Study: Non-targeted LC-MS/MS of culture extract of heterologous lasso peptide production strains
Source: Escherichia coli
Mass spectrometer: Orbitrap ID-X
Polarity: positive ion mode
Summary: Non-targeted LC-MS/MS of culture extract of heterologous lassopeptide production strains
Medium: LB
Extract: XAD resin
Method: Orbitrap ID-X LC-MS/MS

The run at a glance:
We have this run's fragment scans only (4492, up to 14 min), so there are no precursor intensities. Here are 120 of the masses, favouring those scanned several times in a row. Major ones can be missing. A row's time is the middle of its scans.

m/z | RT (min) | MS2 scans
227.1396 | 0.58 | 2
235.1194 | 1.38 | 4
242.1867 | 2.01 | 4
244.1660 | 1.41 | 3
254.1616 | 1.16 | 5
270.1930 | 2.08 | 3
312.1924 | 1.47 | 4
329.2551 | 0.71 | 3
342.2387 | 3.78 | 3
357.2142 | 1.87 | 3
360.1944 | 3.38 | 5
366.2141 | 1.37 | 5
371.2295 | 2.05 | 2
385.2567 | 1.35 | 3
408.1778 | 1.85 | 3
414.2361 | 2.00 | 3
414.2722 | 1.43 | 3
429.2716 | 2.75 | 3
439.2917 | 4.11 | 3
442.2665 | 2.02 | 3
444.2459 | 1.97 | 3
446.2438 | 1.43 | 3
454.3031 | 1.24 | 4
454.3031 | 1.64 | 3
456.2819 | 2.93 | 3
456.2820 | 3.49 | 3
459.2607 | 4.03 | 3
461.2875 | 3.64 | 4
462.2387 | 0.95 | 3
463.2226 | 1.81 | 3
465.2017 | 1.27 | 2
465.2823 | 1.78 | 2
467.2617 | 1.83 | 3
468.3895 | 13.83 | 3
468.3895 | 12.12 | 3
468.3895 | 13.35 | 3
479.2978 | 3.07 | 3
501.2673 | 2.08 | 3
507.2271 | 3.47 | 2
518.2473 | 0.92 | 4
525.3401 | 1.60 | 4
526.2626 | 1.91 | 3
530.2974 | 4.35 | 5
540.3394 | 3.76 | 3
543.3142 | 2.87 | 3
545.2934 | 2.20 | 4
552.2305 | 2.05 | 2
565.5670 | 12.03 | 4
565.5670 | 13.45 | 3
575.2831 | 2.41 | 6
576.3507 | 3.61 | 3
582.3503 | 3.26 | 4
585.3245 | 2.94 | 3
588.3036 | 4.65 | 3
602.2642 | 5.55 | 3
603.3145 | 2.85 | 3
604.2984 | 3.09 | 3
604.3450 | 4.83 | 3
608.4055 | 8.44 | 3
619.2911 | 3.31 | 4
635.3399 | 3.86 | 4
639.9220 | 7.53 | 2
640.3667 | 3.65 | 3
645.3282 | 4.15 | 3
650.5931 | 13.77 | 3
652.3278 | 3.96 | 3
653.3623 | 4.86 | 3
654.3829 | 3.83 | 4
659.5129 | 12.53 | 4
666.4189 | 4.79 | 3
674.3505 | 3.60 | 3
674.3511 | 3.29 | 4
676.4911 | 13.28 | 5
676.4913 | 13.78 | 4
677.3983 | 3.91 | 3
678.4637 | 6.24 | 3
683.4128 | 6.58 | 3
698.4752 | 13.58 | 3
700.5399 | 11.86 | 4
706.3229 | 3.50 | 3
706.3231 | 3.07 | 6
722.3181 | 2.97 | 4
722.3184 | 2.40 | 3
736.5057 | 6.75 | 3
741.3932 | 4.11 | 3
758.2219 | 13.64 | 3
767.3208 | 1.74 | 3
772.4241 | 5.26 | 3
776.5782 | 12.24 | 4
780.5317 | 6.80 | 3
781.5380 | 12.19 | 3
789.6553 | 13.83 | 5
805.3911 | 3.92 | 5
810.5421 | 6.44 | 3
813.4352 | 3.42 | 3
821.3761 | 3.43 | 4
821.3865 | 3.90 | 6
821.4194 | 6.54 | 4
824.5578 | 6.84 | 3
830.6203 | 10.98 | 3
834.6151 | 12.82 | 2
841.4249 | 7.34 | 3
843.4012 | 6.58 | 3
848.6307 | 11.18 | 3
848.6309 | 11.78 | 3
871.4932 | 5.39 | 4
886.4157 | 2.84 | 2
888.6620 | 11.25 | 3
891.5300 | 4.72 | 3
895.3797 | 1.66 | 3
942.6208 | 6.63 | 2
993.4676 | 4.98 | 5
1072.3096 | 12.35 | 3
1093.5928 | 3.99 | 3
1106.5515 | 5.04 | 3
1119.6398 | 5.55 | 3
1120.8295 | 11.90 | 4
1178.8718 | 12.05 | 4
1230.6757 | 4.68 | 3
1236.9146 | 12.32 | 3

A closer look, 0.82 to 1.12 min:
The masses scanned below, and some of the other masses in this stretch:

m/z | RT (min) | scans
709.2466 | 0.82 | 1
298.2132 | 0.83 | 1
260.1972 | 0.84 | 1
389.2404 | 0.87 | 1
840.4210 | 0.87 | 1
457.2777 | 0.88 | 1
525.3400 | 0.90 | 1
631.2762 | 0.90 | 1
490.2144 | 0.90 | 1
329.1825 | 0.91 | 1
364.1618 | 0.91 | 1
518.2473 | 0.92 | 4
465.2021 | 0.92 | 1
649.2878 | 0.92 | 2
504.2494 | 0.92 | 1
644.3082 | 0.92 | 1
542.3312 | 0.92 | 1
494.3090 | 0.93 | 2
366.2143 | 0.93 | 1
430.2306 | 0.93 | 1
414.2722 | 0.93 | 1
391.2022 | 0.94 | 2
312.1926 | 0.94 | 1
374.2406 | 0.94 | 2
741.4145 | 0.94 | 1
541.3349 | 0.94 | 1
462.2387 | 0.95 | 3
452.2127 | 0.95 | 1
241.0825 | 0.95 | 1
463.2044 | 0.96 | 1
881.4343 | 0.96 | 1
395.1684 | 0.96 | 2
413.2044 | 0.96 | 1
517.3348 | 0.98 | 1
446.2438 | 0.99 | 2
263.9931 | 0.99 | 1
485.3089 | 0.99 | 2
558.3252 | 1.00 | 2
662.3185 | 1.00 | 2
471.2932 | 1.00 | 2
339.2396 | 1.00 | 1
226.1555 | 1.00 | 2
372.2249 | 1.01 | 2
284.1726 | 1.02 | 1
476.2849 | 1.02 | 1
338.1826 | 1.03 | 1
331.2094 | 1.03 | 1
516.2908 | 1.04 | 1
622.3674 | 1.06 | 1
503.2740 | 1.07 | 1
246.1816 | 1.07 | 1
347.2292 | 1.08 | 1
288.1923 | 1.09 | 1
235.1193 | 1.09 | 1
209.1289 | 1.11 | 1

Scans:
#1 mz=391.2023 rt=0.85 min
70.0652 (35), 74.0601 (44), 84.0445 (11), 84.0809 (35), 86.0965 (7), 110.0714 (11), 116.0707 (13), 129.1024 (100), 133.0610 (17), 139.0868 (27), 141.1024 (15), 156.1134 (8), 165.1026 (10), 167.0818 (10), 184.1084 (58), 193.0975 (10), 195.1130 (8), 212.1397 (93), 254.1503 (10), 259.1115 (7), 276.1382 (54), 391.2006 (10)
Fragments with one fitting formula: 139.0868 C7H11N2O+, 129.1024 C6H13N2O+, 84.0809 C5H10N+, 74.0601 C3H8NO+, 70.0652 C4H8N+. Commonly read as 84.0809 (lysine or pipecolate immonium), 70.0652 (proline immonium), though other structures fit. No formula scored well. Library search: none.

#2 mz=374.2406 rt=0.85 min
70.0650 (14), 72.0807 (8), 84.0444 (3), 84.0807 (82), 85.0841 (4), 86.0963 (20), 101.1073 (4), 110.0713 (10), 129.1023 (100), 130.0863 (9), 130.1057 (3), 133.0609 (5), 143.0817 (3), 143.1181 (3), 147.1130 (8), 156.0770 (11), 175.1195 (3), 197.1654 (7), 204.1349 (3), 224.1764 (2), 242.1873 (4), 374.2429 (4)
Tentatively asparagylleucyllysine, CC(C)CC(NC(=O)C(N)CC(N)=O)C(=O)NC(CCCCN)C(=O)O or a related isomer (C16H31N5O5, [M+H]+). (p = 0.51). Likely class: Polypeptides.
Candidates for C16H31N5O5 [M+H]+, with the chance of each: 0.20 asparagylleucyllysine, CC(C)CC(NC(=O)C(N)CC(N)=O)C(=O)NC(CCCCN)C(=O)O; 0.07 asparagylisoleucyllysine, CCC(C)C(NC(=O)C(N)CC(N)=O)C(=O)NC(CCCCN)C(=O)O; 0.73 something else

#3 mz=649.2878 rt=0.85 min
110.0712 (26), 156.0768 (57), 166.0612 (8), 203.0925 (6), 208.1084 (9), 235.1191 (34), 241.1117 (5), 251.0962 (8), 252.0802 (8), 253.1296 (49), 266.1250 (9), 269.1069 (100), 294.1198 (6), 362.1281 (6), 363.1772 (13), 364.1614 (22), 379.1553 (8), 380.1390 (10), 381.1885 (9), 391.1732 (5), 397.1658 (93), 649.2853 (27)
Assigned product ions: 266.1250 C11H16N5O3+, 203.0925 C10H11N4O+, 166.0612 C7H8N3O2+, 156.0768 C6H10N3O2+, 110.0712 C5H8N3+. C27H41N10O7S+; most likely C27H40N10O7S as [M+H]+. No structure assigned. (p = 0.99). Likely class: Carboxylic acids and derivatives.
Candidates for C27H40N10O7S [M+H]+, with the chance of each: 0.20 CSCCC(N)C(=O)NC(Cc1cnc[nH]1)C(=O)NC(CCC(N)=O)C(=O)N1CCCC1C(=O)NC(Cc1cnc[nH]1)C(=O)O (in silico); 0.03 CSCCC(N)C(=O)NC(Cc1cnc[nH]1)C(=O)NC(CCC(N)=O)C(=O)NC(Cc1cnc[nH]1)C(=O)N1CCCC1C(=O)O (in silico); 0.77 something else

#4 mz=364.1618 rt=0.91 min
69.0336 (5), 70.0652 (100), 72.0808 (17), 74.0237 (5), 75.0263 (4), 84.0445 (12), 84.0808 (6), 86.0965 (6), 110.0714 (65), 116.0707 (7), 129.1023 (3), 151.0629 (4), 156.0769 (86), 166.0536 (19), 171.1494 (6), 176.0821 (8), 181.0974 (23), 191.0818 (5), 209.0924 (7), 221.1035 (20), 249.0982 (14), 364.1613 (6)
Peaks explained: 181.0974 C9H13N2O2+, 156.0769 C6H10N3O2+, 110.0714 C5H8N3+, 70.0652 C4H8N+. C16H22N5O5+; most likely C16H21N5O5 as [M+H]+. No structure assigned. (p = 0.87). Likely class: Polypeptides.
Candidates, with the chance of each: 0.17 O=C1CCC(C(=O)N2CCCC2C(=O)NC(Cc2cnc[nH]2)C(=O)O)N1 as [M+H]+ (in silico); 0.08 NC(CCC(=O)O)C(=O)N1CCCC1C(=O)NC(Cc1cnc[nH]1)C(=O)O as [M+H-H2O]+; 0.03 O=C1CCC(C(=O)NC(CC2C=NC=N2)C(=O)N2CCCC2C(=O)O)N1 as [M+H]+; 0.72 something else

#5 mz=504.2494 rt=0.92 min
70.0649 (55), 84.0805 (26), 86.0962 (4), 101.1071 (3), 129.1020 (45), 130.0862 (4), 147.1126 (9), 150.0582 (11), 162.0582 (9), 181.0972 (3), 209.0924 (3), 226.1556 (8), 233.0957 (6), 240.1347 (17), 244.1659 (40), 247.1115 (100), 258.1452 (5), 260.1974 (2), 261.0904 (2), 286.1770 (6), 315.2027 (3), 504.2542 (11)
Fragment formulas: 244.1659 C11H22N3O3+, 129.1020 C6H13N2O+, 70.0649 C4H8N+. C21H38N5O7S+; most likely C21H37N5O7S as [M+H]+. No structure assigned. (p = 0.96).
Candidates for C21H37N5O7S [M+H]+, with the chance of each: 0.22 CSCCC(NC(=O)C1CCCN1C(=O)C(CCC(=O)O)NC(=O)C(N)CCCCN)C(=O)O (in silico); 0.78 something else

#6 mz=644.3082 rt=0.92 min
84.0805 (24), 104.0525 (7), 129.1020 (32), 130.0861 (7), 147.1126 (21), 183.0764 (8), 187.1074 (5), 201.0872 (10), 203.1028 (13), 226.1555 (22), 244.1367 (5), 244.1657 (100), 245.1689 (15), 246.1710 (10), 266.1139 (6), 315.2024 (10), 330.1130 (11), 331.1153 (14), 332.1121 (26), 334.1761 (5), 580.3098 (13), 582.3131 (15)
Ion formula C27H46N7O9S+; adduct and structure open. This ion alone may not settle the call. (p = 0.91)

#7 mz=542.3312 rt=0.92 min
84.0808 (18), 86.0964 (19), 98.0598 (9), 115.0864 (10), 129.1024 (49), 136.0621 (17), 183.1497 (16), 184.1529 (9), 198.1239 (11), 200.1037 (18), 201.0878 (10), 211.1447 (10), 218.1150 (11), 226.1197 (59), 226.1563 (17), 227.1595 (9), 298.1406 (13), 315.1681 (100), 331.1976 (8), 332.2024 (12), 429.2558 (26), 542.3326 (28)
C24H44N7O7+; most likely C24H43N7O7 as [M+H]+. No structure assigned. (p = 0.80)

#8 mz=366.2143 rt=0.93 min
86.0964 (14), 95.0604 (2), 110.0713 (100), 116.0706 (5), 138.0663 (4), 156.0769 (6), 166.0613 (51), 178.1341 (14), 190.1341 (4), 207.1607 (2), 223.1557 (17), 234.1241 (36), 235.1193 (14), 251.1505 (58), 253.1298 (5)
Fragment formulas: 251.1505 C12H19N4O2+, 235.1193 C11H15N4O2+, 234.1241 C12H16N3O2+, 223.1557 C11H19N4O+, 166.0613 C7H8N3O2+, 110.0713 C5H8N3+. Tentatively CC(C)CC(N)C(=O)NC(Cc1cnc[nH]1)C(=O)N1CCCC1C(=O)O or a related isomer (C17H27N5O4, [M+H]+). (p = 0.52).
Candidates for C17H27N5O4 [M+H]+, with the chance of each: 0.38 CC(C)CC(N)C(=O)NC(Cc1cnc[nH]1)C(=O)N1CCCC1C(=O)O; 0.11 CCC(C)C(N)C(=O)NC(Cc1cnc[nH]1)C(=O)N1CCCC1C(=O)O; 0.51 something else

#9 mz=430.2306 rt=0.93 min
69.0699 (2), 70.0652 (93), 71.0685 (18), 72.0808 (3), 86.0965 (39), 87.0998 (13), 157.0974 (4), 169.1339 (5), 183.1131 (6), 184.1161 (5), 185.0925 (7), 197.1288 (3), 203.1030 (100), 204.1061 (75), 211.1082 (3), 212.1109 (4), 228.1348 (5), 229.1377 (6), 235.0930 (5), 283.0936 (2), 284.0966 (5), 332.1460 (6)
C18H32N5O7+; most likely C18H31N5O7 as [M+H]+. No structure assigned. (p = 0.96). Likely class: Polypeptides.
Candidates for C18H31N5O7 [M+H]+, with the chance of each: 0.14 CCC(C)C(N)C(=O)NC(CC(N)=O)C(=O)N1CCCC1C(=O)NC(CO)C(=O)O (in silico); 0.86 something else

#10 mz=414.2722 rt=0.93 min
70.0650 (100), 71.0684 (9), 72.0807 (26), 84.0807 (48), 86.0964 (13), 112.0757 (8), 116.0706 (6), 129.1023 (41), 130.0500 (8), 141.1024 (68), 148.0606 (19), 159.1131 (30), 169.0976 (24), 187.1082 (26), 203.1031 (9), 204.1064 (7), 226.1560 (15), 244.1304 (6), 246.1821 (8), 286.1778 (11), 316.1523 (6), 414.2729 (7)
C19H36N5O5+; most likely C19H35N5O5 as [M+H]+. No structure assigned. (p = 0.96)

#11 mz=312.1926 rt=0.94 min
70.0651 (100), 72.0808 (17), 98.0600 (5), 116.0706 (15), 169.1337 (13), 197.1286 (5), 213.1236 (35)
Diagnostic: 72.0808 valine immonium, 70.0651 pyrrolinium (proline/pyrrolidine immonium). [M+H]+ of Val-pro-pro (C15H25N3O4); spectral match. CC(C)C(N)C(=O)N1CCCC1C(=O)N1CCCC1C(=O)O Stereochemistry is not determined.

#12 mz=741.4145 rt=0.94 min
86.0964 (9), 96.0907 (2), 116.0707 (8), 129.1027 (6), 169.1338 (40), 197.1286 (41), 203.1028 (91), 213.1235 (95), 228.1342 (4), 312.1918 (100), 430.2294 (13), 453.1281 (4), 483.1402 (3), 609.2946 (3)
Fragments with one fitting formula: 169.1338 C9H17N2O+, 129.1027 C6H13N2O+, 116.0707 C5H10NO2+, 86.0964 C5H12N+. No formula scored well. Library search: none.

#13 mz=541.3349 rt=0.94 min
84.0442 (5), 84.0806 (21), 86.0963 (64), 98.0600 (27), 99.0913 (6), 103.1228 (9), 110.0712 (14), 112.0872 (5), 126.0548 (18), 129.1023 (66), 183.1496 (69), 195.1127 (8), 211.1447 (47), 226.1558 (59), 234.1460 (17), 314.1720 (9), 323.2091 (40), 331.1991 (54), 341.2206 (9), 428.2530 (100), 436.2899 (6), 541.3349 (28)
Fragments with one fitting formula: 129.1023 C6H13N2O+, 126.0548 C6H8NO2+, 98.0600 C5H8NO+, 86.0963 C5H12N+, 84.0806 C5H10N+. Commonly read as 86.0963 (leucine or isoleucine immonium), 84.0806 (lysine or pipecolate immonium), though other structures fit. No formula scored well. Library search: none.

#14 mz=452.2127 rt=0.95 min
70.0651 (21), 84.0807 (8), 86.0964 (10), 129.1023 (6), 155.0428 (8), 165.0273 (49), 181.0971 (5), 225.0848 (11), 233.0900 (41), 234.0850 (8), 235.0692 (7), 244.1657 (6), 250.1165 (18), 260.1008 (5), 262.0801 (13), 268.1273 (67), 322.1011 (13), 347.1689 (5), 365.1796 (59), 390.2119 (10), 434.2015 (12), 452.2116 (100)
Comes out with scan 9, and together they fit one molecule, C18H31N5O7, as [M+H]+ there and [M+Na]+ here. That would make the ion C18H31N5NaO7+.

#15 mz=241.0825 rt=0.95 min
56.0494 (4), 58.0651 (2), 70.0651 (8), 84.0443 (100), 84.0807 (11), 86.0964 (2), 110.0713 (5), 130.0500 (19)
Ion formula C10H13N2O5+; adduct and structure open. (p = 0.99). Likely class: Carboxylic acids and derivatives.
Candidates for C10H14N2O6 [M+H-H2O]+, with the chance of each: 0.21 PyroGlu-Glu, O=C(O)CCC(NC(=O)C1CCC(=O)N1)C(=O)O; 0.04 O=C(O)CCC1N=C(O)C(CCC(=O)O)N=C1O; 0.03 NC(CCC(=O)O)C(=O)N1C(=O)CCC1C(=O)O (in silico); 0.72 something else

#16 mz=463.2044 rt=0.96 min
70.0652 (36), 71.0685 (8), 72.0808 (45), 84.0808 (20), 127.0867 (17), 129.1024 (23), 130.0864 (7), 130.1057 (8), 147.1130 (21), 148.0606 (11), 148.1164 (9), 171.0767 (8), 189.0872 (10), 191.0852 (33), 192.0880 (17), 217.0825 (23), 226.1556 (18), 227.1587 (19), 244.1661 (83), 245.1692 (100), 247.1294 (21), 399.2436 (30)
Fragments with one fitting formula: 147.1130 C6H15N2O2+, 129.1024 C6H13N2O+, 84.0808 C5H10N+, 72.0808 C4H10N+, 70.0652 C4H8N+. Commonly read as 84.0808 (lysine or pipecolate immonium), 70.0652 (proline immonium), though other structures fit. No formula scored well. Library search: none.

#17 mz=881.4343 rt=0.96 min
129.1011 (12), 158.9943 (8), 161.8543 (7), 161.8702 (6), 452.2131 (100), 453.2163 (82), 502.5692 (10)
Elutes with scan 9, and the two masses fit one molecule, C18H31N5O7, as [M+H]+ there and [2M+Na]+ here. So this ion is probably C36H62N10NaO14+.

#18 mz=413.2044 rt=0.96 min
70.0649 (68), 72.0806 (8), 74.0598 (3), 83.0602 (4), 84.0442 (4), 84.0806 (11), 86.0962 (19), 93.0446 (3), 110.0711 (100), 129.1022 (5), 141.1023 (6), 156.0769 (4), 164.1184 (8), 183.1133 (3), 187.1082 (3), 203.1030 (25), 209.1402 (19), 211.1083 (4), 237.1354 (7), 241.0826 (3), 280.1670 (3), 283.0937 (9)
Tentative composition C18H29N4O7+. This ion alone may not settle the call. (p = 0.76)

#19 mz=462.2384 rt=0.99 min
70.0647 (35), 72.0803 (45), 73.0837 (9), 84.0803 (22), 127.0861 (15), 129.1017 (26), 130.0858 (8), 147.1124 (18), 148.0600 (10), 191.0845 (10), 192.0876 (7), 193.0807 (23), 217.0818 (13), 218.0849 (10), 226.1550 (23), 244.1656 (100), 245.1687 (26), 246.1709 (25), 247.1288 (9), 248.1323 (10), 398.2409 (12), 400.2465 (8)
Fragment formulas: 244.1656 C11H22N3O3+, 226.1550 C11H20N3O2+, 129.1017 C6H13N2O+, 84.0803 C5H10N+, 72.0803 C4H10N+, 70.0647 C4H8N+. Tentative composition C19H36N5O6S+. (p = 0.65).
Candidates for C19H35N5O6S [M+H]+, with the chance of each: 0.08 CSCCC(NC(=O)C(N)CO)C(=O)N1CCCC1C(=O)NC(CCCCN)C(=O)O (in silico); 0.05 CSCCC(N)C(=O)NC(CO)C(=O)N1CCCC1C(=O)NC(CCCCN)C(=O)O (in silico); 0.87 something else

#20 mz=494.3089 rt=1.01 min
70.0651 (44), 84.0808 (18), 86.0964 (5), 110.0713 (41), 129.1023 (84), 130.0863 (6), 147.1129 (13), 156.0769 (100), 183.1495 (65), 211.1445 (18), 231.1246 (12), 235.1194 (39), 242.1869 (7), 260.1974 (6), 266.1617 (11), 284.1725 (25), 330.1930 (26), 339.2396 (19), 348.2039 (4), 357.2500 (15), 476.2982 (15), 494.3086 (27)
Assigned product ions: 156.0769 C6H10N3O2+, 129.1023 C6H13N2O+. C23H40N7O5+; most likely C23H39N7O5 as [M+H]+. No structure assigned. (p = 1.00) Likely class: Polypeptides.

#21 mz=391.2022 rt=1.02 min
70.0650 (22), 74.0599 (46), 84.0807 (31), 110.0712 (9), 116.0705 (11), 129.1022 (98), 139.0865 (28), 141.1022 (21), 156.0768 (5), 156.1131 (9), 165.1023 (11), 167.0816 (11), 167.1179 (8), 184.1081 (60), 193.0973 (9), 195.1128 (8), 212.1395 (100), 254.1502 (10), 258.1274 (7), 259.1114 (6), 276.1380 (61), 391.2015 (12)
Fragments with one fitting formula: 139.0865 C7H11N2O+, 129.1022 C6H13N2O+, 84.0807 C5H10N+, 74.0599 C3H8NO+, 70.0650 C4H8N+. Commonly read as 84.0807 (lysine or pipecolate immonium), 70.0650 (proline immonium), though other structures fit. No formula scored well. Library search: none.

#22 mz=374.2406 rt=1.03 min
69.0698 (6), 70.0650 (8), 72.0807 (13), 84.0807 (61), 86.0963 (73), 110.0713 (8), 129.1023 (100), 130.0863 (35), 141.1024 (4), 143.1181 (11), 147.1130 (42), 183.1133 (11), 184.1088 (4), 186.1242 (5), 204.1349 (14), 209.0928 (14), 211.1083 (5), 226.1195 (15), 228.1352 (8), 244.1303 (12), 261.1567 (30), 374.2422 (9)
Tentatively asparagylleucyllysine, CC(C)CC(NC(=O)C(N)CC(N)=O)C(=O)NC(CCCCN)C(=O)O or a related isomer (C16H31N5O5, [M+H]+). (p = 0.51).
Candidates for C16H31N5O5 [M+H]+, with the chance of each: 0.21 asparagylleucyllysine, CC(C)CC(NC(=O)C(N)CC(N)=O)C(=O)NC(CCCCN)C(=O)O; 0.07 asparagylisoleucyllysine, CCC(C)C(NC(=O)C(N)CC(N)=O)C(=O)NC(CCCCN)C(=O)O; 0.72 something else

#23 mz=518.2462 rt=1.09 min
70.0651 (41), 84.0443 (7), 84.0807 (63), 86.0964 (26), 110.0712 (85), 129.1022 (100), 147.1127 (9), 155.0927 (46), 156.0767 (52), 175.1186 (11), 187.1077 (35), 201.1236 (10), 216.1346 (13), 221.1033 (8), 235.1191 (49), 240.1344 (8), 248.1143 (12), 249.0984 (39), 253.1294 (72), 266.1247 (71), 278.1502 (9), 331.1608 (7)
C22H32N9O6+; most likely C22H31N9O6 as [M+H]+. No structure assigned. (p = 0.95).
Candidates for C22H31N9O6 [M+H]+, with the chance of each: 0.21 NC(=O)CCC(NC(=O)C(N)Cc1cnc[nH]1)C(=O)N1CCCC1C(=O)NC(Cc1cnc[nH]1)C(=O)O (in silico); 0.79 something else

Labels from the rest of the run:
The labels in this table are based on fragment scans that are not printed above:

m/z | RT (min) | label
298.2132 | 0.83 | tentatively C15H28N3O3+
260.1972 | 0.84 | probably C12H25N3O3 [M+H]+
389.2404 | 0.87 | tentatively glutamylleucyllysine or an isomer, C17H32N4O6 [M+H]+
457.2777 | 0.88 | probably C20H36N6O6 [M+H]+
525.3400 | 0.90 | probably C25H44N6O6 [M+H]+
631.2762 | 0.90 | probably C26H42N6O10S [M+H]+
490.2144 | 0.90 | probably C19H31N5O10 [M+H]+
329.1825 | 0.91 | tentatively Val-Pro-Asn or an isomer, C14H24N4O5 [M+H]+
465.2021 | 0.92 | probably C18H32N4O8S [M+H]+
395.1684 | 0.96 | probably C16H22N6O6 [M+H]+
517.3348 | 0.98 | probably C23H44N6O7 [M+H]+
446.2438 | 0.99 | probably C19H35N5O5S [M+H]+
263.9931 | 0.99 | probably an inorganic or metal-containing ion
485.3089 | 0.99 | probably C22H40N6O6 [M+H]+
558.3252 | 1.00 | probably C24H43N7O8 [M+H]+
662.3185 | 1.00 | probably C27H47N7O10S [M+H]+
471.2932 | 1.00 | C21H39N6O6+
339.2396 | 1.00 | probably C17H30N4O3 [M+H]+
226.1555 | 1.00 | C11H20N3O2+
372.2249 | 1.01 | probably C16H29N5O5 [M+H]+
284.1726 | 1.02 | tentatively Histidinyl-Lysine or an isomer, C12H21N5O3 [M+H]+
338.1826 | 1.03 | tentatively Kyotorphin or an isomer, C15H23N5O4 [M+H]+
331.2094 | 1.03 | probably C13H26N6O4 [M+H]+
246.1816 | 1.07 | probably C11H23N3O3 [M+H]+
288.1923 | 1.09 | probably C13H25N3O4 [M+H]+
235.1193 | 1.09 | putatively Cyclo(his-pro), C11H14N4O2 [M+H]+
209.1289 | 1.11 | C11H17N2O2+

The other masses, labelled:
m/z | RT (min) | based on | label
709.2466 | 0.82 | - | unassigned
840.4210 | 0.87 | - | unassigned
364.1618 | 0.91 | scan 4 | probably C16H21N5O5 [M+H]+
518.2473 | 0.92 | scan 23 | probably C22H31N9O6 [M+H]+
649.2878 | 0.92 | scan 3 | probably C27H40N10O7S [M+H]+
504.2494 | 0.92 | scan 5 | probably C21H37N5O7S [M+H]+
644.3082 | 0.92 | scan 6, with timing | probably [M+H-H2O]+ of the molecule that gives 662.3185 (C27H47N7O10S)
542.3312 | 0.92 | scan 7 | probably C24H43N7O7 [M+H]+
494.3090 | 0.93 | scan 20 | probably C23H39N7O5 [M+H]+
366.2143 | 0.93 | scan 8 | tentatively CC(C)CC(N)C(=O)NC(Cc1cnc[nH]1)C(=O)N1CCCC1C(=O)O or an isomer, C17H27N5O4 [M+H]+
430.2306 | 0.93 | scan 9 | probably C18H31N5O7 [M+H]+
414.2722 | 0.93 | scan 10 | probably C19H35N5O5 [M+H]+
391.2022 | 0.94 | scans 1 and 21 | unassigned
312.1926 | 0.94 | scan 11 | putatively Val-pro-pro, C15H25N3O4 [M+H]+
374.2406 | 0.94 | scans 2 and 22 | tentatively asparagylleucyllysine or an isomer, C16H31N5O5 [M+H]+
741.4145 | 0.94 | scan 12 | unassigned
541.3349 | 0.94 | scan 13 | unassigned
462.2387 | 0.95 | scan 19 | tentatively C19H36N5O6S+
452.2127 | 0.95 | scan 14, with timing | probably [M+Na]+ of the molecule that gives 430.2306 (C18H31N5O7)
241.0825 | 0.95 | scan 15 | C10H13N2O5+
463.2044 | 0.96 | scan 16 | unassigned
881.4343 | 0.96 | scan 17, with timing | probably [2M+Na]+ of the molecule that gives 430.2306 (C18H31N5O7)
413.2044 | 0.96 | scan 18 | tentatively C18H29N4O7+
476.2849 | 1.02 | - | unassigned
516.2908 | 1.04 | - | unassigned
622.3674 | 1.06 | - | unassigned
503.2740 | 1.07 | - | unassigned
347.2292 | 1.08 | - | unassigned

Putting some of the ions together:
- At 0.93 min, 3 masses probably come from one molecule, C18H31N5O7: 430.2306 [M+H]+, 452.2127 [M+Na]+ and 881.4343 [2M+Na]+.
- At 1.00 min, 2 masses probably come from one molecule, C27H47N7O10S: 662.3185 [M+H]+ and 644.3082 [M+H-H2O]+.